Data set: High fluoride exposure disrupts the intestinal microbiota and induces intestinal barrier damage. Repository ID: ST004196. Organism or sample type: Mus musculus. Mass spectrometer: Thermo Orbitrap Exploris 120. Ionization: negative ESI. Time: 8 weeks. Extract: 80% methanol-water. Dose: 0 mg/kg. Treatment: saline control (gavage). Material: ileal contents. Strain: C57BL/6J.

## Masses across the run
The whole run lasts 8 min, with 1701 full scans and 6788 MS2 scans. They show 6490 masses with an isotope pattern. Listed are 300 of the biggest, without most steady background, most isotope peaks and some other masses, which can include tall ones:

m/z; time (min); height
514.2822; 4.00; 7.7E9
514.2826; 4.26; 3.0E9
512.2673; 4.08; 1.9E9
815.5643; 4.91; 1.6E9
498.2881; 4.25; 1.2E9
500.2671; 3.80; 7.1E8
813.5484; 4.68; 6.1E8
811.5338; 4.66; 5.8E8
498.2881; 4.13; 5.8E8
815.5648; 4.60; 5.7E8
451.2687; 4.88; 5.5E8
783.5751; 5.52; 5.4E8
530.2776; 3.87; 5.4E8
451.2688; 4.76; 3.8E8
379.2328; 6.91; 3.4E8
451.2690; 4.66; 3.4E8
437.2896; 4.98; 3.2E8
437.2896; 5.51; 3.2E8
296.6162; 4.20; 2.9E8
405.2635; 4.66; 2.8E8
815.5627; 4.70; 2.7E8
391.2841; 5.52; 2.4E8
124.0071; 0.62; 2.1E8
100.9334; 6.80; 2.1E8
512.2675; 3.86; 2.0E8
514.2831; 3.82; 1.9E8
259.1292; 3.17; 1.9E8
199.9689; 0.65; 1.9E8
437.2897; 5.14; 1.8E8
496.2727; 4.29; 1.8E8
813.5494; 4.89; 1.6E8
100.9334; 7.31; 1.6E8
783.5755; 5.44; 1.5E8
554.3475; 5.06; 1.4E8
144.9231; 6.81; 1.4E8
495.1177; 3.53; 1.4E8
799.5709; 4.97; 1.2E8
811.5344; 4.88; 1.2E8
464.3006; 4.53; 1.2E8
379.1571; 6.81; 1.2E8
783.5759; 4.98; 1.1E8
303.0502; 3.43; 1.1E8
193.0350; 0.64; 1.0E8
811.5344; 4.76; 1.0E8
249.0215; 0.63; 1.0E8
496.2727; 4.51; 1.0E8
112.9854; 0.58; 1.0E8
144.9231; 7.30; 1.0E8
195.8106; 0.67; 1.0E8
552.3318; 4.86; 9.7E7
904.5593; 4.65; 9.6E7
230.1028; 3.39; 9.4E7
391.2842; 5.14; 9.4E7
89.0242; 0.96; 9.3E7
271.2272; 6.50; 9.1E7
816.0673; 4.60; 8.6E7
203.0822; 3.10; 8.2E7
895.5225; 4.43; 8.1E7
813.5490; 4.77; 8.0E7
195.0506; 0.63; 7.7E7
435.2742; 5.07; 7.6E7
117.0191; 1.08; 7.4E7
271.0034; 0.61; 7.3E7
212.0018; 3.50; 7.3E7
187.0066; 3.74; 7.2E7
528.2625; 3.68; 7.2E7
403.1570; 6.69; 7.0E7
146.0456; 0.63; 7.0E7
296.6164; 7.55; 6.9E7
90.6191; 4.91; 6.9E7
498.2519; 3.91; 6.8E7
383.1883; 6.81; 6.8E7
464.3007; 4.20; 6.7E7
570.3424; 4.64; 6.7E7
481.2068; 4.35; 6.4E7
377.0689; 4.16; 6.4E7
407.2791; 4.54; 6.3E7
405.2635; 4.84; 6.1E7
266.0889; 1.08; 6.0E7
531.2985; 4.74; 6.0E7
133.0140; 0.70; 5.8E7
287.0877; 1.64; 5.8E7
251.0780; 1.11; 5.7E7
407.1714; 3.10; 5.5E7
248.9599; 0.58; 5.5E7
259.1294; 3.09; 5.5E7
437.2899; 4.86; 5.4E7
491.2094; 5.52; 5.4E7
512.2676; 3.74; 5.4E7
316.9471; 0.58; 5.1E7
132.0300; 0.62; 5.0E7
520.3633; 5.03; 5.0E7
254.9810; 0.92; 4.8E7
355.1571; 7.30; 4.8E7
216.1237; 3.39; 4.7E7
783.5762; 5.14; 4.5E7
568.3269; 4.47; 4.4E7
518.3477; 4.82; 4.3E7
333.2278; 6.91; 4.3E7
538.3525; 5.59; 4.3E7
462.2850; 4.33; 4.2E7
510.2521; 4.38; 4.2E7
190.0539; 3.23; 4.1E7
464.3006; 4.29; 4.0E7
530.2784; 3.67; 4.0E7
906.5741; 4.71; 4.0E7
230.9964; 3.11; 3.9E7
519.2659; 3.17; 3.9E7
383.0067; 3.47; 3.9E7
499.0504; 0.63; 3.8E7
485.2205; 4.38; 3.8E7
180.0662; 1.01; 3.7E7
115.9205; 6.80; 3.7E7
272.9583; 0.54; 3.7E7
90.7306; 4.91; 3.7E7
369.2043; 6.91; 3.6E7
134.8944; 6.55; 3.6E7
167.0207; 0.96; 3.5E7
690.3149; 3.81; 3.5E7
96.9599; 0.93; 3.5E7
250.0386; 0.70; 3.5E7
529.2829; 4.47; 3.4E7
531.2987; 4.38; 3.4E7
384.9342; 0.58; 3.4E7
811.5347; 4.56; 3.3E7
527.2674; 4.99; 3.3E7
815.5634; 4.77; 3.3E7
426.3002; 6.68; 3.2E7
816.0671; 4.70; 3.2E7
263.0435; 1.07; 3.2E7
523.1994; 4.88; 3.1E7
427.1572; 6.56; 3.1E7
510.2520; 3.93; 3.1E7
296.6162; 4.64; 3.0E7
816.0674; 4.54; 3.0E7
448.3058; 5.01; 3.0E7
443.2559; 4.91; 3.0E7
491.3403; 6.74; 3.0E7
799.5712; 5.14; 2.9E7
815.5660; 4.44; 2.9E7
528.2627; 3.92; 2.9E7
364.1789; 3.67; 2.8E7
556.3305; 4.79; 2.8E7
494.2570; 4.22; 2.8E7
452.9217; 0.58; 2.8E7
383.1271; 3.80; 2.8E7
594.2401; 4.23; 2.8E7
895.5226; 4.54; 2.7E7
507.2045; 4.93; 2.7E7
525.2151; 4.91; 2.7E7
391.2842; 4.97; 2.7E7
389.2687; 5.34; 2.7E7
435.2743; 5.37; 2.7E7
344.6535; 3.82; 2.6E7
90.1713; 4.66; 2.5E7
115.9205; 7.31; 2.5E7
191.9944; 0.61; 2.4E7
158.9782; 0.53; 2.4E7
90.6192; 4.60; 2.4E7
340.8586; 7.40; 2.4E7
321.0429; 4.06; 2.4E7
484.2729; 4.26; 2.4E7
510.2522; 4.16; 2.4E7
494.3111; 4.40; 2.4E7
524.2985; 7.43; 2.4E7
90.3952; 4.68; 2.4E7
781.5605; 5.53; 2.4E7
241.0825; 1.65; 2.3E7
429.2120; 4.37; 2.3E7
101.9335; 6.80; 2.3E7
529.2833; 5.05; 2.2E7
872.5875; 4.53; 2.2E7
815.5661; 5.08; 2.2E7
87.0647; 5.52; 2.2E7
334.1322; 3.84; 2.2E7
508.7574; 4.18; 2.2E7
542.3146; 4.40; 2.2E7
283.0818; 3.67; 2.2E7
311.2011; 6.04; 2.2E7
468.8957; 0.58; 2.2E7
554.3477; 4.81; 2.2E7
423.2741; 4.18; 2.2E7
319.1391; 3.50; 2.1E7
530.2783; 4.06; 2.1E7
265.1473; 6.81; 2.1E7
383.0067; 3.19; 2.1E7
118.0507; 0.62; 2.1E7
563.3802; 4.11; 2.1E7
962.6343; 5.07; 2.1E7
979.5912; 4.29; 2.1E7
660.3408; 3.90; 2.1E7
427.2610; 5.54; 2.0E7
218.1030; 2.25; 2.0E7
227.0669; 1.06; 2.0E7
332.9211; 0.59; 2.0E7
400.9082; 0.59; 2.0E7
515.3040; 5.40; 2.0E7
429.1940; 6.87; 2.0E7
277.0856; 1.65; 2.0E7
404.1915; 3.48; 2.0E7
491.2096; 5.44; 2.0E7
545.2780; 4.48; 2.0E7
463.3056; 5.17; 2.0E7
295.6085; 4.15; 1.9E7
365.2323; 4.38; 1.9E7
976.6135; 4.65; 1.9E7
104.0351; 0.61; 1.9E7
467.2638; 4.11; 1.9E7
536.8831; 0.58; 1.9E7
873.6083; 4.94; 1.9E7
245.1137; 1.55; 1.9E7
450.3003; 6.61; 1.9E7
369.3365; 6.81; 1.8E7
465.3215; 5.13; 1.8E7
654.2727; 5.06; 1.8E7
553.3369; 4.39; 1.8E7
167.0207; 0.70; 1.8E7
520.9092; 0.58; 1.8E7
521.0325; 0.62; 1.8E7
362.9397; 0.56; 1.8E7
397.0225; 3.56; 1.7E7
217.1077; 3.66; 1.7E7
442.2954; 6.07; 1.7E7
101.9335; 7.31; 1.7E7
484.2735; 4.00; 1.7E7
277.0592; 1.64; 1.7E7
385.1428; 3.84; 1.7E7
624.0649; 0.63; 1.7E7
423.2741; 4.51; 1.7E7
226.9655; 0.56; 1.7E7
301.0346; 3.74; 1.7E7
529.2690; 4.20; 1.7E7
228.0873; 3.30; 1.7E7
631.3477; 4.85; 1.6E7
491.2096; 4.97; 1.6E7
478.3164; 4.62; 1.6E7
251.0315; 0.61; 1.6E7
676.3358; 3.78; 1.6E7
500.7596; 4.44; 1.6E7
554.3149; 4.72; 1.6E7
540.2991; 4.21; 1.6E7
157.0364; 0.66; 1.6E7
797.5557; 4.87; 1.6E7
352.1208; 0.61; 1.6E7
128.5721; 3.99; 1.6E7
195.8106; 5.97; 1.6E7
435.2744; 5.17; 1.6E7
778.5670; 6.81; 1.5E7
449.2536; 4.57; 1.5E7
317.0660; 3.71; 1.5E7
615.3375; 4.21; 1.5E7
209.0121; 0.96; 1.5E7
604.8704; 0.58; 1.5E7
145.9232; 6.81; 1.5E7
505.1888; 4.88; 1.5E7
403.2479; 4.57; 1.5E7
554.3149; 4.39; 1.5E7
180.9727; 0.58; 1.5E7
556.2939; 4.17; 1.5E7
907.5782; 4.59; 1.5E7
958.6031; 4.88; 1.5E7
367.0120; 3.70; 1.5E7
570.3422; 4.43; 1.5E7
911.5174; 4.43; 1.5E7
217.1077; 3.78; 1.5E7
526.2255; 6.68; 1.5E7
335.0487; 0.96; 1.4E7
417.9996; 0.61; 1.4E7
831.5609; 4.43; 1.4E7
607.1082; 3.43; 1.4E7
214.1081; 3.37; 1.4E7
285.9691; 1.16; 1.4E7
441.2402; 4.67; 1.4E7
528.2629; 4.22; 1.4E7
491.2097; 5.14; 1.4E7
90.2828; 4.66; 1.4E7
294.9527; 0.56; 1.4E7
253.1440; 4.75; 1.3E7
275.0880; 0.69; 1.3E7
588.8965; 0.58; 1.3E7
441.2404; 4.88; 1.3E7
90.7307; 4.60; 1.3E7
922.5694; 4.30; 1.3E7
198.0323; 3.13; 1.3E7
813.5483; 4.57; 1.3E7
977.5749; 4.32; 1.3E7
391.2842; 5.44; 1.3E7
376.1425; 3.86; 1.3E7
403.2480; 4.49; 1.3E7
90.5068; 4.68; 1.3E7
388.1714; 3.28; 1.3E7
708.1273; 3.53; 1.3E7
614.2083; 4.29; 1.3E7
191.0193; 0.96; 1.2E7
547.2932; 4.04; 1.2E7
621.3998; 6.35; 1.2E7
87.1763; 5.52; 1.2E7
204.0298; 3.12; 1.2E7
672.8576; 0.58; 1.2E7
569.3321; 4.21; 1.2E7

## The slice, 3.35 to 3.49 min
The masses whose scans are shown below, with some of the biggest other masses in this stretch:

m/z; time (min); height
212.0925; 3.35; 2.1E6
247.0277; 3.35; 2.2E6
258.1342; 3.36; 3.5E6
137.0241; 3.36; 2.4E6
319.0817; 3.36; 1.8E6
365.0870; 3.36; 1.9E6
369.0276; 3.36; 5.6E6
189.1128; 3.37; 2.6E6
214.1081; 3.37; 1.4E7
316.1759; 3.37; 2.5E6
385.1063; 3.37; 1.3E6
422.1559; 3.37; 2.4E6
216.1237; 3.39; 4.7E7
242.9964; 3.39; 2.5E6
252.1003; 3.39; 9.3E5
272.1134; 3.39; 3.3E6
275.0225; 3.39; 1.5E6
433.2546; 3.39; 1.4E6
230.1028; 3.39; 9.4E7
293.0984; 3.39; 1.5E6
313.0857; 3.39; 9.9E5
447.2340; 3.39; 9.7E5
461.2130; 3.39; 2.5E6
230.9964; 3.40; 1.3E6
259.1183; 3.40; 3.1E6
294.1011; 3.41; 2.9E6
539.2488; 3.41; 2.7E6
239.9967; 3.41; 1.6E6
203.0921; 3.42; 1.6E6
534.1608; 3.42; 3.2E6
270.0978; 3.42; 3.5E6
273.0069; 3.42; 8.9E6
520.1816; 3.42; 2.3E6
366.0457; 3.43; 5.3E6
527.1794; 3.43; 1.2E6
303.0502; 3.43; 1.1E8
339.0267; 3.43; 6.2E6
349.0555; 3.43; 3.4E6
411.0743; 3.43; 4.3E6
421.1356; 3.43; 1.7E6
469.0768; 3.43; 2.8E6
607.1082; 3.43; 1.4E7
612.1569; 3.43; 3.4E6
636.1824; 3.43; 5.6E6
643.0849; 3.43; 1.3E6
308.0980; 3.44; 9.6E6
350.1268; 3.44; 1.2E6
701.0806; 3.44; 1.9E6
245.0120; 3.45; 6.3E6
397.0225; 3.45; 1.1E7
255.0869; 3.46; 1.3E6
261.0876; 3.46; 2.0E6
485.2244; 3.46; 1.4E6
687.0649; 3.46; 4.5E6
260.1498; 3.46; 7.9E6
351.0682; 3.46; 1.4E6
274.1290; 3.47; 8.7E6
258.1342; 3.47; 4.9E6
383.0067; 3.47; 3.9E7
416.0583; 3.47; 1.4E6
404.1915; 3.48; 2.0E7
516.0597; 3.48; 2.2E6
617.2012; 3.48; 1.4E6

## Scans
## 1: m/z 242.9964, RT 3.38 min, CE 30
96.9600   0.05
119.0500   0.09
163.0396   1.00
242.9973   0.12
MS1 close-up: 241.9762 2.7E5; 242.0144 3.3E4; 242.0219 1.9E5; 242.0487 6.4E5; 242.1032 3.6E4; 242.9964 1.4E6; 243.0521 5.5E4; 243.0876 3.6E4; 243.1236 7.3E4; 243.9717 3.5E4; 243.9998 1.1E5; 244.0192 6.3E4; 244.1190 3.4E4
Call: C9H7O6S-; most likely C9H8O6S as [M-H]-. No structure assigned. Likely class: Cinnamic acids and derivatives.
Peaks: m/z 242.9973 C9H7O6S- (precursor); m/z 163.0396 C9H7O3- (SO3 lost); m/z 119.0500 C8H7O-; m/z 96.9600 HO4S-

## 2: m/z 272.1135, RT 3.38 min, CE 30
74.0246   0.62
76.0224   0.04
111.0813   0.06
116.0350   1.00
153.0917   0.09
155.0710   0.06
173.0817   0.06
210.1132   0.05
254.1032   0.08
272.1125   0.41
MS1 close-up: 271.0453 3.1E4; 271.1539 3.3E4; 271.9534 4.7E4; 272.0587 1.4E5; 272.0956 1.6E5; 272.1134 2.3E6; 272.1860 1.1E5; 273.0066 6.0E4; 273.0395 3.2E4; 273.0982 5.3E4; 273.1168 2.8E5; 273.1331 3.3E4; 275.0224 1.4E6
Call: C12H18NO6-; most likely C12H19NO6 as [M-H]-. No structure assigned. Likely class: Carboxylic acids and derivatives.
Peaks: m/z 272.1125 C12H18NO6- (precursor); m/z 254.1032 C12H16NO5- (H2O lost); m/z 210.1132 C11H16NO3- (CH2O3 lost); m/z 173.0817 C8H13O4- (C4H5NO2 lost); m/z 155.0710 C8H11O3-; m/z 153.0917 C9H13O2-; m/z 116.0350 C4H6NO3-; m/z 111.0813 C7H11O-; m/z 74.0246 C2H4NO2-

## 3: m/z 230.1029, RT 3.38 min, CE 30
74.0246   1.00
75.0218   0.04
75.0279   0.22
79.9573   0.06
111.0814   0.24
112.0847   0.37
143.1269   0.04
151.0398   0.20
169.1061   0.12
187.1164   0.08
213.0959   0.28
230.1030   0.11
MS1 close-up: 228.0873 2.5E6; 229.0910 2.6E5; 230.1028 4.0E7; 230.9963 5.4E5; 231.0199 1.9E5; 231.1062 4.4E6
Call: Tentatively Suberyl glycine, O=C(O)CCCCCCC(=O)NCC(=O)O or a related isomer (C10H17NO5, [M-H]-). Likely class: Carboxylic acids and derivatives.
Peaks: m/z 230.1030 C10H16NO5- (precursor); m/z 151.0398 C8H7O3-; m/z 111.0814 C7H11O-; m/z 74.0246 C2H4NO2-
Chance of each structure for C10H17NO5 [M-H]-: Suberyl glycine, O=C(O)CCCCCCC(=O)NCC(=O)O, p=0.44; something else, p=0.56

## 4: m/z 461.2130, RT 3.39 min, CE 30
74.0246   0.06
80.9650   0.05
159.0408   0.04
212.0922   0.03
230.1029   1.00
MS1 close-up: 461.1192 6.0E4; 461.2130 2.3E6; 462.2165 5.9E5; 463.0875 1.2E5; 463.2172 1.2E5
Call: Appears at about the same time as scan 3, and together they fit one molecule, C10H17NO5, as [M-H]- there and [2M-H]- here. That would make the ion C20H33N2O10-.
Peaks: m/z 230.1029 C10H16NO5-; m/z 74.0246 C2H4NO2-

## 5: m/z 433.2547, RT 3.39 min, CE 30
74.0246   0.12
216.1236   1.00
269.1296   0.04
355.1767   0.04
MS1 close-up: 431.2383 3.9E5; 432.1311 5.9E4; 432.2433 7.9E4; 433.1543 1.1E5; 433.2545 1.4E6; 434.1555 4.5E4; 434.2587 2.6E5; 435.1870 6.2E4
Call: Tentative composition C20H37N2O8-.
Peaks: m/z 216.1236 C10H18NO4-; m/z 74.0246 C2H4NO2-

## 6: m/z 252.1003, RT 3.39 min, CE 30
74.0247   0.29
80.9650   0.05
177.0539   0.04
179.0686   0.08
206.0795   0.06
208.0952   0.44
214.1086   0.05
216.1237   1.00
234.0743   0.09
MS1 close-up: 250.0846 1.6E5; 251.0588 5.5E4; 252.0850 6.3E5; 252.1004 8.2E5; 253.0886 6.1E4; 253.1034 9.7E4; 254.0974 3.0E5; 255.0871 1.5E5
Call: Tentative composition C10H19ClNO4-.
Peaks: m/z 216.1237 C10H18NO4- (HCl lost); m/z 74.0247 C2H4NO2-

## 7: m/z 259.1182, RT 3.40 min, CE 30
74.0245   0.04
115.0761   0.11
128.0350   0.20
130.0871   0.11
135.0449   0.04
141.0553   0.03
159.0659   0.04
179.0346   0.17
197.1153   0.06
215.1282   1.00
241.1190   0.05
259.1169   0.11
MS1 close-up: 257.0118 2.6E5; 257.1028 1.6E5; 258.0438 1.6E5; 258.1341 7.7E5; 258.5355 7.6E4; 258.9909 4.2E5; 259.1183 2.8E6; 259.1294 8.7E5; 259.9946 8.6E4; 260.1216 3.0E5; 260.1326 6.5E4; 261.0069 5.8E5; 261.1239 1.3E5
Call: C12H19O6-; most likely C12H20O6 as [M-H]-. No structure assigned.
Peaks: m/z 259.1169 C12H19O6- (precursor); m/z 215.1282 C11H19O4- (CO2 lost); m/z 179.0346 C9H7O4-; m/z 159.0659 C7H11O4-; m/z 115.0761 C6H11O2-

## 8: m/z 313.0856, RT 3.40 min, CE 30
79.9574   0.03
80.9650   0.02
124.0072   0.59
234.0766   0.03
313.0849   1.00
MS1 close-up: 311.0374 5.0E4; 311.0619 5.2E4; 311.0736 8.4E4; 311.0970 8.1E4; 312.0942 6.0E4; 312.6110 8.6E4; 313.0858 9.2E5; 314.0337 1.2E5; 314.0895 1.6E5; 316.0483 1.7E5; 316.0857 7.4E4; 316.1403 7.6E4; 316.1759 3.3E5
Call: C13H17N2O5S-; most likely C13H18N2O5S as [M-H]-. No structure assigned.
Peaks: m/z 313.0849 C13H17N2O5S- (precursor); m/z 234.0766 C12H12NO4- (CH5NOS lost); m/z 124.0072 C2H6NO3S-
Chance of each structure for C13H18N2O5S [M-H]-: 2-[(2-acetamido-3-phenylpropanoyl)amino]ethanesulfonic acid, CC(=O)NC(Cc1ccccc1)C(=O)NCCS(=O)(=O)O (in silico), p=0.15; something else, p=0.85

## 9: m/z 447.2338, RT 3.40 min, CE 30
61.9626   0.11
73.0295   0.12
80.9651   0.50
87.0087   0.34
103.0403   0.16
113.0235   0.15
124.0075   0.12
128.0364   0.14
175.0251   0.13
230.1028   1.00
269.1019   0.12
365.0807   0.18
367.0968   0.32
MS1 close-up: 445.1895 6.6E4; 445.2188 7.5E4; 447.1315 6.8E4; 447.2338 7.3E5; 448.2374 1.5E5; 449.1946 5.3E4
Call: Not annotated.

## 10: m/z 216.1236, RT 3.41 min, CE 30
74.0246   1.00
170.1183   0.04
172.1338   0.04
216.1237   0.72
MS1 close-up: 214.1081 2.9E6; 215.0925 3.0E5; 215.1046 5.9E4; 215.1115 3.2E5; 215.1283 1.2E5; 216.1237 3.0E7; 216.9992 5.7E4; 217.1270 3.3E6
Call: Comes out with scan 6, and together they fit one molecule, C10H19NO4, as [M+Cl]- there and [M-H]- here. So this ion is probably C10H18NO4-.
Peaks: m/z 216.1237 C10H18NO4- (precursor); m/z 74.0246 C2H4NO2-

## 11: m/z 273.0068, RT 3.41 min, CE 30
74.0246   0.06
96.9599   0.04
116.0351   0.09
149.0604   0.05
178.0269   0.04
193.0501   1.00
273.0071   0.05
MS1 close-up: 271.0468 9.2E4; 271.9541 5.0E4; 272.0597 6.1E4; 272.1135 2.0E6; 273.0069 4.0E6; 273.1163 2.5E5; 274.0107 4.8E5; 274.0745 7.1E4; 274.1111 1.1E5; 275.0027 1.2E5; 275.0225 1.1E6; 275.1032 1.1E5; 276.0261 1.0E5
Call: C10H9O7S-; most likely C10H10O7S as [M-H]-. No structure assigned. Likely class: Cinnamic acids and derivatives.
Peaks: m/z 273.0071 C10H9O7S- (precursor); m/z 193.0501 C10H9O4- (SO3 lost); m/z 149.0604 C9H9O2-
Chance of each structure for C10H10O7S [M-H]-: ferulic acid 4-sulfate, COc1cc(C=CC(=O)O)ccc1OS(=O)(=O)O, p=0.48; Isoferulic acid 3-sulfate, COc1ccc(C=CC(=O)O)cc1OS(=O)(=O)O, p=0.09; something else, p=0.43

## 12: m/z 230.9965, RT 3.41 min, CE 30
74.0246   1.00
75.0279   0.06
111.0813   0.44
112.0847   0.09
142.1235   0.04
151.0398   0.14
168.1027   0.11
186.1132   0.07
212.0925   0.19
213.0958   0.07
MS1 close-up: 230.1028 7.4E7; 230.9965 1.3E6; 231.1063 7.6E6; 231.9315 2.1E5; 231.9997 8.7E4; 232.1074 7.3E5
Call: The ion is C8H7O6S-. This scan alone may not settle the call. Much of the strong signal is not assigned to this ion. The spectrum may be mixed.

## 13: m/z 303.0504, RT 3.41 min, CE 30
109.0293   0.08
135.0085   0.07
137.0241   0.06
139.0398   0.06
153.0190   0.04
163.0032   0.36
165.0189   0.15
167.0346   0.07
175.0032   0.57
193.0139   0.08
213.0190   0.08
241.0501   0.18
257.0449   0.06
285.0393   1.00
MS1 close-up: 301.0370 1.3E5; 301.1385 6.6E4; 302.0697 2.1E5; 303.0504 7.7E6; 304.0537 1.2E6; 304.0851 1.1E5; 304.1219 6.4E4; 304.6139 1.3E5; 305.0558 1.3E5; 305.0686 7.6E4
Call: Level 2: Dihydrorobinetin | C15H12O7 | [M-H]- | Oc1cc(C2Oc3cc(O)ccc3C(=O)C2O)cc(O)c1O.
Peaks: m/z 285.0393 C15H9O6- (H2O lost); m/z 257.0449 C14H9O5- (CH2O2 lost); m/z 241.0501 C14H9O4- (CH2O3 lost); m/z 193.0139 C9H5O5-; m/z 167.0346 C8H7O4-; m/z 165.0189 C8H5O4-; m/z 153.0190 C7H5O4-; m/z 139.0398 C7H7O3-; m/z 137.0241 C7H5O3-; m/z 109.0293 C6H5O2-

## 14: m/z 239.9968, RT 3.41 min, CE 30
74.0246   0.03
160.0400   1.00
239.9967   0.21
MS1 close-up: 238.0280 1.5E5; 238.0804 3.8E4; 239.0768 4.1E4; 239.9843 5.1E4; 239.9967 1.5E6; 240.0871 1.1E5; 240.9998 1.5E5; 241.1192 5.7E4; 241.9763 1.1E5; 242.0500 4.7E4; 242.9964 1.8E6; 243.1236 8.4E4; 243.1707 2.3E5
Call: C9H6NO5S-; most likely C9H7NO5S as [M-H]-. No structure assigned.
Peaks: m/z 239.9967 C9H6NO5S- (precursor); m/z 160.0400 C9H6NO2- (SO3 lost)

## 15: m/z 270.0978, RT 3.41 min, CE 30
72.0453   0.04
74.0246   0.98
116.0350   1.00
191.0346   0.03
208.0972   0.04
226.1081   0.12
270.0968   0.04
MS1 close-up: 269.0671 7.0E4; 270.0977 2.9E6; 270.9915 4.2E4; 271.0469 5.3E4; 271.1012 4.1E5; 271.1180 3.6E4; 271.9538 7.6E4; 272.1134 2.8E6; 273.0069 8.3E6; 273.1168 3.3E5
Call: C12H16NO6-; most likely C12H17NO6 as [M-H]-. No structure assigned. Likely class: Carboxylic acids and derivatives.
Peaks: m/z 270.0968 C12H16NO6- (precursor); m/z 226.1081 C11H16NO4- (CO2 lost); m/z 116.0350 C4H6NO3-; m/z 74.0246 C2H4NO2-

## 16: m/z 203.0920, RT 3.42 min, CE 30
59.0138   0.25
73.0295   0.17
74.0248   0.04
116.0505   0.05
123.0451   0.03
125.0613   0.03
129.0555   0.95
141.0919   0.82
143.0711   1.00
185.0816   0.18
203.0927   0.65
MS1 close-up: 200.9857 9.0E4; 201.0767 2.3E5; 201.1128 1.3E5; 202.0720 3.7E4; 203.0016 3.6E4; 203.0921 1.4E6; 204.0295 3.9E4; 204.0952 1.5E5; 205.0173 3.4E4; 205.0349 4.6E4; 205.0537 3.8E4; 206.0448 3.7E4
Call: The ion is C9H15O5-.
Peaks: m/z 203.0927 C9H15O5- (precursor); m/z 185.0816 C9H13O4- (H2O lost); m/z 143.0711 C7H11O3- (C2H4O2 lost); m/z 141.0919 C8H13O2- (CH2O3 lost); m/z 129.0555 C6H9O3- (C3H6O2 lost); m/z 73.0295 C3H5O2-; m/z 59.0138 C2H3O2-

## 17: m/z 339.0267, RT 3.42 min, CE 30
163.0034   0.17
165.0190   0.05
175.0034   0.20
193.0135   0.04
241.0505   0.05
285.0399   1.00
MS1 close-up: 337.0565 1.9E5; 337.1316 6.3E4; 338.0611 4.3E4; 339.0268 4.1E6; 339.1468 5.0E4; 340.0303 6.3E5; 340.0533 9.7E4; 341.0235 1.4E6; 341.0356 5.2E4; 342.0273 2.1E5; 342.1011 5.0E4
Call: Appears at about the same time as scan 13, and the two masses fit one molecule, C15H12O7, as [M-H]- there and [M+Cl]- here. That would make the ion C15H12ClO7-.
Peaks: m/z 285.0399 C15H9O6-; m/z 241.0505 C14H9O4- (CH3ClO3 lost); m/z 165.0190 C8H5O4-
Chance of each structure for C15H12O7 [M+Cl]-: Dihydrorobinetin, O=C1c2ccc(O)cc2OC(c2cc(O)c(O)c(O)c2)C1O, p=0.21; Taxifolin, O=C1c2c(O)cc(O)cc2OC(c2ccc(O)c(O)c2)C1O, p=0.08; something else, p=0.71

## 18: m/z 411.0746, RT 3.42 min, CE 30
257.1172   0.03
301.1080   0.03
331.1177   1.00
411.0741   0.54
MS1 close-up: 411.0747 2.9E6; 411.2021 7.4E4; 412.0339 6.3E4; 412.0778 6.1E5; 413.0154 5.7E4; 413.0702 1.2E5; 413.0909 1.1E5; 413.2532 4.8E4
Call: C18H19O9S-; most likely C18H20O9S as [M-H]-. No structure assigned.
Peaks: m/z 411.0741 C18H19O9S- (precursor); m/z 331.1177 C18H19O6- (SO3 lost)
Chance of each structure for C18H20O9S [M-H]-: COc1ccc(C2Oc3cc(OS(=O)(=O)O)cc(OC)c3CC2O)cc1OC, p=0.08; O=C(O)CCc1ccc(OS(=O)(=O)O)c(-c2cc(CC(O)CO)ccc2O)c1 (in silico), p=0.05; O=S(=O)(O)Oc1cc(C2Oc3c(O)cc(CCCO)cc3C2CO)ccc1O (in silico), p=0.03; something else, p=0.84

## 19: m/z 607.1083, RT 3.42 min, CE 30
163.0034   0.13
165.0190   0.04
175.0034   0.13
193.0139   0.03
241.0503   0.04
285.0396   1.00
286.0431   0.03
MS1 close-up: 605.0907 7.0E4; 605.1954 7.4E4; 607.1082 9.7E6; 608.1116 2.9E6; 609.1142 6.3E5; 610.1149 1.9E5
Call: Appears at about the same time as scan 13, and together they fit one molecule, C15H12O7, as [M-H]- there and [2M-H]- here. That would make the ion C30H23O14-.
Peaks: m/z 285.0396 C15H9O6-

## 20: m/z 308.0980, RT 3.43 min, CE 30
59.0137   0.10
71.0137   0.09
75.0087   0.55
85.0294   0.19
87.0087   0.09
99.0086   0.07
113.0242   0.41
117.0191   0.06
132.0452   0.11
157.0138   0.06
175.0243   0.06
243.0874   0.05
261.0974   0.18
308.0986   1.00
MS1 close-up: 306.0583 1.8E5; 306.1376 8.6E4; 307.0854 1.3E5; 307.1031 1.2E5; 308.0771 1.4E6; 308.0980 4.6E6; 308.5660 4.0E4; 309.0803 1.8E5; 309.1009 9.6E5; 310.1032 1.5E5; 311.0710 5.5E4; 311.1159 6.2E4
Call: The ion is C11H18NO9-.
Peaks: m/z 308.0986 C11H18NO9- (precursor); m/z 175.0243 C6H7O6-; m/z 157.0138 C6H5O5-; m/z 132.0452 C8H6NO-; m/z 117.0191 C4H5O4-; m/z 113.0242 C5H5O3-; m/z 99.0086 C4H3O3-; m/z 87.0087 C3H3O3-; m/z 85.0294 C4H5O2-; m/z 75.0087 C2H3O3-; m/z 71.0137 C3H3O2-; m/z 59.0137 C2H3O2-

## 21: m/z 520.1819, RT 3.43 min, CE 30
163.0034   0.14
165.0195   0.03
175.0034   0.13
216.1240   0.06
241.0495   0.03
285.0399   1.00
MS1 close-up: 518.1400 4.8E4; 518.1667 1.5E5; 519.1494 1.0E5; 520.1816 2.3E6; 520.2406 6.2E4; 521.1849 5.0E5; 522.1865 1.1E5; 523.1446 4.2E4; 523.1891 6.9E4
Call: Formula candidates: C17H34N3O13S-, score 0.33.

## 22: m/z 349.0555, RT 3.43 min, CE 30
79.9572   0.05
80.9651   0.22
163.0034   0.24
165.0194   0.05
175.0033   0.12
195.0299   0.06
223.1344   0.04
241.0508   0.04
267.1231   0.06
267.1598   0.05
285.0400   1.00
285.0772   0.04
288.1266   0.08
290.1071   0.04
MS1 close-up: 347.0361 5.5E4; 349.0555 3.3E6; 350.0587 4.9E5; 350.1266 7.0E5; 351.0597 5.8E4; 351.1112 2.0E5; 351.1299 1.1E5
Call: Appears at about the same time as scan 13, and together they fit one molecule, C15H12O7, as [M-H]- there and [M+HCOO]- here. So this ion is probably C16H13O9-.
Peaks: m/z 285.0400 C15H9O6- (CH2O2 + H2O lost); m/z 195.0299 C9H7O5-; m/z 165.0194 C8H5O4-

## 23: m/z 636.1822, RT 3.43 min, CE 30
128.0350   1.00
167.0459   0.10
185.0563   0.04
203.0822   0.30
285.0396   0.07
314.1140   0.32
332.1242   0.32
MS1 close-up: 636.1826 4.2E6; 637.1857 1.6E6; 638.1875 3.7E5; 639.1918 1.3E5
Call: Formula candidates: C31H30N3O12-, score 0.50. Top candidate: [M-H]- of C31H31N3O12. Assuming C31H30N3O12-: fragment formulas: 332.1242 C16H18N3O5-, 314.1140 C16H16N3O4-, 285.0396 C15H9O6-, 203.0822 C11H11N2O2-, 167.0459 C7H7N2O3-, 128.0350 C5H6NO3-.

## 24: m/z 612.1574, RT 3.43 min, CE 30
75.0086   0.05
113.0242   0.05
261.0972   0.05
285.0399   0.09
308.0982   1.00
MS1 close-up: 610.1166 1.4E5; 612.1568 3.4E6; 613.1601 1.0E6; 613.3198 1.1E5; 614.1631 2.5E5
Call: Unassigned.

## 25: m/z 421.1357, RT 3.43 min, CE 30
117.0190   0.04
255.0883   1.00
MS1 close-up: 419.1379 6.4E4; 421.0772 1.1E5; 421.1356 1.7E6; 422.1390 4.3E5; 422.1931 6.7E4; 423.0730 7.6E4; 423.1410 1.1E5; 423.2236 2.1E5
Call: The ion is C18H21N4O8-. Likely class: Pteridines and derivatives.
Peaks: m/z 255.0883 C13H11N4O2-

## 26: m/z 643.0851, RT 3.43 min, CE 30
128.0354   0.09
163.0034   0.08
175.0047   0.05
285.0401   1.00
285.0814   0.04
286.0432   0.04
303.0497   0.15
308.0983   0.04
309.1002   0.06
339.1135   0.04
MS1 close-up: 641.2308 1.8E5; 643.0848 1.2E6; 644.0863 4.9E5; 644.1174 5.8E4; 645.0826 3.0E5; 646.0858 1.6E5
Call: The ion is C30H24ClO14-. This ion alone may not settle the call.
Peaks: m/z 303.0497 C15H11O7-; m/z 285.0401 C15H9O6-

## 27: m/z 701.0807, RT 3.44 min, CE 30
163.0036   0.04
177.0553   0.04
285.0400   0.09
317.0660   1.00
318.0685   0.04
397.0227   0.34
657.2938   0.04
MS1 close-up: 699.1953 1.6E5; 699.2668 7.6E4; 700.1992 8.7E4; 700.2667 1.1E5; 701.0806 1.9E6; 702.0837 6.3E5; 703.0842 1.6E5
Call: Formula candidates: C31H25O17S-, score 0.18.

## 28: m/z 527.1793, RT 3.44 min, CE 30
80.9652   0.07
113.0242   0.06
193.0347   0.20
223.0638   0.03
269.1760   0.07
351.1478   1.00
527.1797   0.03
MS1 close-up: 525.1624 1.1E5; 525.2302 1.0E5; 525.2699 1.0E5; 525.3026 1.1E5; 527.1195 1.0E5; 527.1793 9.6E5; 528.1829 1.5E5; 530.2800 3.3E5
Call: Mass differences fit C6H8O6 to 351.1478.

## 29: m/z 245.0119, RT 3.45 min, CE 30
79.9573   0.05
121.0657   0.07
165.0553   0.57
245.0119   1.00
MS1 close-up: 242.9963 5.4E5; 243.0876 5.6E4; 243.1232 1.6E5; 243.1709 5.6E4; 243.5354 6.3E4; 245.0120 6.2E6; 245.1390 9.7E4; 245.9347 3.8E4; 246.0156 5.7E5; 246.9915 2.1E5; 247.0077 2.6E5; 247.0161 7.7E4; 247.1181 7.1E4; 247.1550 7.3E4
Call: The ion is C9H9O6S-.
Peaks: m/z 245.0119 C9H9O6S- (precursor); m/z 165.0553 C9H9O3- (SO3 lost); m/z 121.0657 C8H9O-

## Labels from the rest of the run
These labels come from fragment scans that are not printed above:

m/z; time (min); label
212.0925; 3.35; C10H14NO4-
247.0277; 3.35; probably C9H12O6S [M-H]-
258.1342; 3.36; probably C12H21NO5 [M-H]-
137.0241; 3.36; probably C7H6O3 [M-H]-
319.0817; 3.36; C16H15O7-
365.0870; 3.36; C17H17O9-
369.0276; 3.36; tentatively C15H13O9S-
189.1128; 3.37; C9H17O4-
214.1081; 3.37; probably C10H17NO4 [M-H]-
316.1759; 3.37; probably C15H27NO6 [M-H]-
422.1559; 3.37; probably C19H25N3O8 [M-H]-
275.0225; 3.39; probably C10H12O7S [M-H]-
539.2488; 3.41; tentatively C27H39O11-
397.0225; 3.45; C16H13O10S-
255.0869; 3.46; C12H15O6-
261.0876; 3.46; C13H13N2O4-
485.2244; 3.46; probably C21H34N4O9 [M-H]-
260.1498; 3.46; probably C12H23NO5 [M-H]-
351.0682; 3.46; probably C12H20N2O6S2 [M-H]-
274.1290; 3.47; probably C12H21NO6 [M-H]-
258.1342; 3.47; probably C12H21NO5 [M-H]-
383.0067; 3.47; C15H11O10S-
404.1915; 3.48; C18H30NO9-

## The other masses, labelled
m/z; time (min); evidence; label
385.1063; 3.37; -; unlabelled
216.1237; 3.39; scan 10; C10H18NO4-, which with 252.1003 and 433.2546 fits [M-H]- of C10H19NO4
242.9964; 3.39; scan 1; probably C9H8O6S [M-H]-
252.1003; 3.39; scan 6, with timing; probably [M+Cl]- of the molecule that gives 216.1237 (C10H19NO4)
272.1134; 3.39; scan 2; probably C12H19NO6 [M-H]-
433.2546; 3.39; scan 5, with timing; probably [2M-H]- of the molecule that gives 216.1237 (C10H19NO4)
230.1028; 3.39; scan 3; tentatively Suberyl glycine or an isomer, C10H17NO5 [M-H]-
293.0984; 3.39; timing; probably [M+NO3]- of the molecule that gives 230.1028 (tentatively Suberyl glycine or an isomer)
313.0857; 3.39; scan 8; probably C13H18N2O5S [M-H]-
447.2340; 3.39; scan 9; unlabelled
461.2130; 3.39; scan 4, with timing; probably [2M-H]- of the molecule that gives 230.1028 (tentatively Suberyl glycine or an isomer)
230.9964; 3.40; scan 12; probably C8H7O6S- (the spectrum may be mixed)
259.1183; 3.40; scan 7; probably C12H20O6 [M-H]-
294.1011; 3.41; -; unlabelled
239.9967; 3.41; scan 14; probably C9H7NO5S [M-H]-
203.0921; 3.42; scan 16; C9H15O5-
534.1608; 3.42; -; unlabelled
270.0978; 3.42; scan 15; probably C12H17NO6 [M-H]-
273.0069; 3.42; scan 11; probably C10H10O7S [M-H]-
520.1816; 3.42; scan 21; unlabelled
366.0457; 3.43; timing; probably [M+NO3]- of the molecule that gives 303.0502 (putatively Dihydrorobinetin)
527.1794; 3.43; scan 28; unlabelled
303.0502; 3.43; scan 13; putatively Dihydrorobinetin, C15H12O7 [M-H]-
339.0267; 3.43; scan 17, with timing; probably [M+Cl]- of the molecule that gives 303.0502 (putatively Dihydrorobinetin)
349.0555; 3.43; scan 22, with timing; probably [M+HCOO]- of the molecule that gives 303.0502 (putatively Dihydrorobinetin)
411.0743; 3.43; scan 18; probably C18H20O9S [M-H]-
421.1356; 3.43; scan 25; C18H21N4O8-
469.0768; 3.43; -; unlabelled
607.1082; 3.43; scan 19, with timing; probably [2M-H]- of the molecule that gives 303.0502 (putatively Dihydrorobinetin)
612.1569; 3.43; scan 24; unlabelled
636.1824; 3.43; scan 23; unlabelled
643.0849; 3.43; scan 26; probably C30H24ClO14-
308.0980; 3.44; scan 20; C11H18NO9-
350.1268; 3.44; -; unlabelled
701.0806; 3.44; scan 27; unlabelled
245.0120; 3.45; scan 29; C9H9O6S-
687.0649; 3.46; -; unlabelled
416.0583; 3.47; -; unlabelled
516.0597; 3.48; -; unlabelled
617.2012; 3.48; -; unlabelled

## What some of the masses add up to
- At 3.39 min, 3 masses probably come from one molecule, C10H19NO4: 216.1237 [M-H]-, 252.1003 [M+Cl]- and 433.2546 [2M-H]-.
- At 3.39 min, 3 masses probably come from one molecule, tentatively Suberyl glycine or an isomer (C10H17NO5): 230.1028 [M-H]-, 293.0984 [M+NO3]- and 461.2130 [2M-H]-.
- At 3.43 min, 5 masses probably come from one molecule, putatively Dihydrorobinetin (C15H12O7): 303.0502 [M-H]-, 349.0555 [M+HCOO]-, 339.0267 [M+Cl]-, 366.0457 [M+NO3]- and 607.1082 [2M-H]-.